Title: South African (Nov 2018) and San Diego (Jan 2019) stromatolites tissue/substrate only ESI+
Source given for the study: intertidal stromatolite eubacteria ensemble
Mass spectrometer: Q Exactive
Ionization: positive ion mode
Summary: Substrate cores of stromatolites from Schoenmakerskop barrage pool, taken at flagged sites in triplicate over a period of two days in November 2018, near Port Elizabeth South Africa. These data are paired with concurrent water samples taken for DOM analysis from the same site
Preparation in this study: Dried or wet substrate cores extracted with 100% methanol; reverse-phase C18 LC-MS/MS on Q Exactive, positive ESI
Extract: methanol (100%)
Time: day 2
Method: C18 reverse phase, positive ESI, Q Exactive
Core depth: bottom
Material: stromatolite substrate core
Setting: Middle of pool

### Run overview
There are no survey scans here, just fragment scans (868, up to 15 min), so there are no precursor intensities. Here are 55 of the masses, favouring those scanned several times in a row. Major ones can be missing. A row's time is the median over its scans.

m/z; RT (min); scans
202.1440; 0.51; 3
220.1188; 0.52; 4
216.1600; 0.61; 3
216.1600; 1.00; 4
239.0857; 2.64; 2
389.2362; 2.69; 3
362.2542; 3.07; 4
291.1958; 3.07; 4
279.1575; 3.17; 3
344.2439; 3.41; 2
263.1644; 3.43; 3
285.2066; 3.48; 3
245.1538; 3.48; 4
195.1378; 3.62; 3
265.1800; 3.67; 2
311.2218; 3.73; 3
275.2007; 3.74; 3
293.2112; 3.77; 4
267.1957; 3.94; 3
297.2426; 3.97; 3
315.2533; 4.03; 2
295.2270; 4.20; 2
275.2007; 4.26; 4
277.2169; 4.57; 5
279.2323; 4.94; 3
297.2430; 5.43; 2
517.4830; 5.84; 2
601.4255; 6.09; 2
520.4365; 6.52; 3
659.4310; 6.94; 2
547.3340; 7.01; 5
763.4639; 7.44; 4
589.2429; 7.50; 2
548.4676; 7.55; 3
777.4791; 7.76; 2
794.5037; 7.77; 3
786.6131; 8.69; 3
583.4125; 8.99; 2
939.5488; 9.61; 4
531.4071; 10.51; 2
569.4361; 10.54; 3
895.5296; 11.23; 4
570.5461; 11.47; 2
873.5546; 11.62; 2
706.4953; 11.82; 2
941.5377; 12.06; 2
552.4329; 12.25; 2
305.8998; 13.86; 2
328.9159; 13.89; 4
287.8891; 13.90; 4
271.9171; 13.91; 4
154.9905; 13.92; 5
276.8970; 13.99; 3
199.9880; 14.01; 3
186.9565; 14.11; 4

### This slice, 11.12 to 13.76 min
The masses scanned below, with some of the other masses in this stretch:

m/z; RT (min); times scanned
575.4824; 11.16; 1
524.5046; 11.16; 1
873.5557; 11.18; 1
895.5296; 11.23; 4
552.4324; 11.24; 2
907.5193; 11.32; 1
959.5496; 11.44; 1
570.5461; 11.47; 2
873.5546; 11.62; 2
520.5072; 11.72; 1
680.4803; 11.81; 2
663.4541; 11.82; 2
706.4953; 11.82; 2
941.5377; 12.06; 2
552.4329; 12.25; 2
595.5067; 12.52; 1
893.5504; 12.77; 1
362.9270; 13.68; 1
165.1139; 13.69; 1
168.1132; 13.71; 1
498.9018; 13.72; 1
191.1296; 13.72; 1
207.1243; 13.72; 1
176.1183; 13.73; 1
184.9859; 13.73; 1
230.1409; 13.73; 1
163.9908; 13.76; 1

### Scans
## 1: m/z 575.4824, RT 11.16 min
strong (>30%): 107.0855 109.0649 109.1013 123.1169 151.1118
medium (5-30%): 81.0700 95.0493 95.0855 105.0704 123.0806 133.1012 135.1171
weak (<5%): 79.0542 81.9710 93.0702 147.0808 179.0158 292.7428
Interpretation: The ion is best explained as C40H63O2+.
Fragment ions:
- 81.0700: C6H9+
- 93.0702: C7H9+
- 95.0493: C6H7O+
- 95.0855: C7H11+
- 105.0704: C8H9+
- 107.0855: C8H11+
- 109.0649: C7H9O+
- 109.1013: C8H13+
- 123.0806: C8H11O+
- 123.1169: C9H15+
- 133.1012: C10H13+
- 135.1171: C10H15+
- 151.1118: C10H15O+

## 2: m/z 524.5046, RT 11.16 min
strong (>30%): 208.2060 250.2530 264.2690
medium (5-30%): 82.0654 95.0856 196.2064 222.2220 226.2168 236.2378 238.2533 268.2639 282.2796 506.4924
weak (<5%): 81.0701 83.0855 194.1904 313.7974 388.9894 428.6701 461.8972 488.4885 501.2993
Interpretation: ceramide; Cer 33:1;O2; C33H65NO3; [M+H]+.
Fragment ions:
- 81.0701: C6H9+
- 82.0654: C5H8N+
- 95.0856: C7H11+
- 194.1904: C13H24N+
- 196.2064: C13H26N+
- 208.2060: C14H26N+
- 222.2220: C15H28N+
- 226.2168: C14H28NO+
- 236.2378: C16H30N+
- 238.2533: C16H32N+
- 250.2530: C17H32N+
- 264.2690: C18H34N+
- 268.2639: C17H34NO+
- 282.2796: C18H36NO+
- 506.4924: C33H64NO2+ (loss of H2O)

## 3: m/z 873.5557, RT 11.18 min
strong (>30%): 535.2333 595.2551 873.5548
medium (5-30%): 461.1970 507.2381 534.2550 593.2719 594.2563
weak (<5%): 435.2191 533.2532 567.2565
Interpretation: Likely formula C54H72N4O6 ([M+H]+, ion C54H73N4O6+). Likely class: Tetrapyrroles and derivatives.
Fragment ions:
- 435.2191: C28H27N4O+
- 507.2381: C31H31N4O3+
- 535.2333: C32H31N4O4+
- 595.2551: C34H35N4O6+
- 873.5548: C54H73N4O6+ precursor

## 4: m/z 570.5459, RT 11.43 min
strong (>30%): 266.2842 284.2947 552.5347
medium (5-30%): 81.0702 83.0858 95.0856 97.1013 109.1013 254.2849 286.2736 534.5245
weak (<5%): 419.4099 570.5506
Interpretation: A weak lead: Cer 35:0;O3, C35H71NO4, [M+H]+.
Fragment ions:
- 81.0702: C6H9+
- 83.0858: C6H11+
- 95.0856: C7H11+
- 97.1013: C7H13+
- 109.1013: C8H13+
- 254.2849: C17H36N+
- 266.2842: C18H36N+
- 284.2947: C18H38NO+
- 286.2736: C17H36NO2+
- 534.5245: C35H68NO2+ (loss of 2 H2O)
- 552.5347: C35H70NO3+ (loss of H2O)
- 570.5506: C35H72NO4+ precursor

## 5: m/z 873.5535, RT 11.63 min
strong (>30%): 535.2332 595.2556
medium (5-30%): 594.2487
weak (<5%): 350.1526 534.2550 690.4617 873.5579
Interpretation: Likely formula C54H72N4O6 ([M+H]+, ion C54H73N4O6+). Likely class: Tetrapyrroles and derivatives.
Fragment ions:
- 535.2332: C32H31N4O4+
- 594.2487: C34H34N4O6+•
- 595.2556: C34H35N4O6+
- 873.5579: C54H73N4O6+ precursor

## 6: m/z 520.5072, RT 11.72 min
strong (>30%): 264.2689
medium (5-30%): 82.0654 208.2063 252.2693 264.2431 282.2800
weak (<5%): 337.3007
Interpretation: Lipid: Cer 18:1;O2/16:0 (C34H67NO3, [M+H-H2O]+).
Fragment ions:
- 82.0654: C5H8N+
- 208.2063: C14H26N+
- 252.2693: C17H34N+
- 264.2689: C18H34N+
- 282.2800: C18H36NO+

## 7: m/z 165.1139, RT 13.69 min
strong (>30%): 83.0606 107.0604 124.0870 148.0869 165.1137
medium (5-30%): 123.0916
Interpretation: The ion is C8H13N4+.
Fragment ions:
- 83.0606: C4H7N2+ (loss of C4H6N2)
- 107.0604: C6H7N2+ (loss of C2H6N2)
- 123.0916: C7H11N2+ (loss of CH2N2)
- 124.0870: C6H10N3+ (loss of C2H3N)
- 148.0869: C8H10N3+ (loss of NH3)
- 165.1137: C8H13N4+ precursor

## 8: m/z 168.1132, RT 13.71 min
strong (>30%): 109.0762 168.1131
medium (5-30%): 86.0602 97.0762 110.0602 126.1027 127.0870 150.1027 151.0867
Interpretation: Likely formula C8H13N3O ([M+H]+, ion C8H14N3O+).
Fragment ions:
- 86.0602: C4H8NO+ (loss of C4H6N2)
- 97.0762: C5H9N2+ (loss of C3H5NO)
- 109.0762: C6H9N2+ (loss of C2H5NO)
- 110.0602: C6H8NO+ (loss of C2H6N2)
- 126.1027: C6H12N3+ (loss of C2H2O)
- 127.0870: C6H11N2O+ (loss of C2H3N)
- 150.1027: C8H12N3+ (loss of H2O)
- 151.0867: C8H11N2O+ (loss of NH3)
- 168.1131: C8H14N3O+ precursor

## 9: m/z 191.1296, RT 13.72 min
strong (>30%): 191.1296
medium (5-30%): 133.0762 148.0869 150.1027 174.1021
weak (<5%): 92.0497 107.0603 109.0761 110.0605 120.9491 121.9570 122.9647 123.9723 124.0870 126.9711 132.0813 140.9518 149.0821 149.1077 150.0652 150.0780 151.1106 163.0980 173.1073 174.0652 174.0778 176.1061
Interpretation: The ion is C10H15N4+.
Fragment ions:
- 92.0497: C6H6N+ (loss of C4H9N3)
- 107.0603: C6H7N2+ (loss of C4H8N2)
- 109.0761: C6H9N2+ (loss of C4H6N2)
- 124.0870: C6H10N3+ (loss of C4H5N)
- 132.0813: C9H10N+ (loss of CH5N3)
- 133.0762: C8H9N2+ (loss of C2H6N2)
- 148.0869: C8H10N3+ (loss of C2H5N)
- 149.0821: C7H9N4+ (loss of C3H6)
- 149.1077: C9H13N2+ (loss of CH2N2)
- 150.1027: C8H12N3+ (loss of C2H3N)
- 151.1106: C8H13N3+•
- 163.0980: C8H11N4+ (loss of C2H4)
- 174.1021: C10H12N3+ (loss of NH3)
- 191.1296: C10H15N4+ precursor

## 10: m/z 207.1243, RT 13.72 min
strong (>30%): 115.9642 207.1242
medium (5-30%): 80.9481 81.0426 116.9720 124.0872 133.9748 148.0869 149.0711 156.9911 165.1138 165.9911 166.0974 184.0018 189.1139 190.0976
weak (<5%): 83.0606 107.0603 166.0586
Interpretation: Ion formula probably C10H15N4O+. This spectrum alone may not be enough to confirm it. Much of the strong signal is not assigned to this ion.

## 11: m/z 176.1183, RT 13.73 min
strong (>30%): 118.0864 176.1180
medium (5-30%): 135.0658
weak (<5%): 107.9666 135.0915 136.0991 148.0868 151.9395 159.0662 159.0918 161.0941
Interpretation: Ion formula probably C10H14N3+. This spectrum alone may not be enough to confirm it.

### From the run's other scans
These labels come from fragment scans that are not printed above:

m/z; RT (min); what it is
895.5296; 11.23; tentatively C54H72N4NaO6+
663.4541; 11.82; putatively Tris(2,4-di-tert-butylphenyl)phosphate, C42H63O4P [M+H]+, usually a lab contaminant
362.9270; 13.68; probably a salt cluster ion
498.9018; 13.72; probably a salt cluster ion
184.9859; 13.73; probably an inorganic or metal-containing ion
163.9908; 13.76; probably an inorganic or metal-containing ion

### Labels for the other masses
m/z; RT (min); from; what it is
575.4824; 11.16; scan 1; C40H63O2+
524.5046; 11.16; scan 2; Cer 33:1;O2, C33H65NO3 [M+H]+
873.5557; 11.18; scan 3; probably C54H72N4O6 [M+H]+
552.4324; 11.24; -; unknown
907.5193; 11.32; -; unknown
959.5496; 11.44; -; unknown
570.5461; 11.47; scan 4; tentatively Cer 35:0;O3, C35H71NO4 [M+H]+
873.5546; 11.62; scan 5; probably C54H72N4O6 [M+H]+
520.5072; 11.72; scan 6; Cer 18:1;O2/16:0, C34H67NO3 [M+H-H2O]+
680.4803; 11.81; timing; probably [M+NH4]+ of the molecule that gives 663.4541 (putatively Tris(2,4-di-tert-butylphenyl)phosphate), usually a lab contaminant
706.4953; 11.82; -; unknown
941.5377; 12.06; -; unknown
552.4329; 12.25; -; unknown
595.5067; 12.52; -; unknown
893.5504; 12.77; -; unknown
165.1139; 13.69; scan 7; C8H13N4+
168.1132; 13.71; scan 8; probably C8H13N3O [M+H]+
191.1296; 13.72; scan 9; C10H15N4+
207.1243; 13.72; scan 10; tentatively C10H15N4O+ (the spectrum may be mixed)
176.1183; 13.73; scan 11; tentatively C10H14N3+
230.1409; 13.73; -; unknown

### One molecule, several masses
- At 11.82 min, 2 masses probably come from one molecule, putatively Tris(2,4-di-tert-butylphenyl)phosphate (C42H63O4P), usually a lab contaminant: 663.4541 [M+H]+ and 680.4803 [M+NH4]+.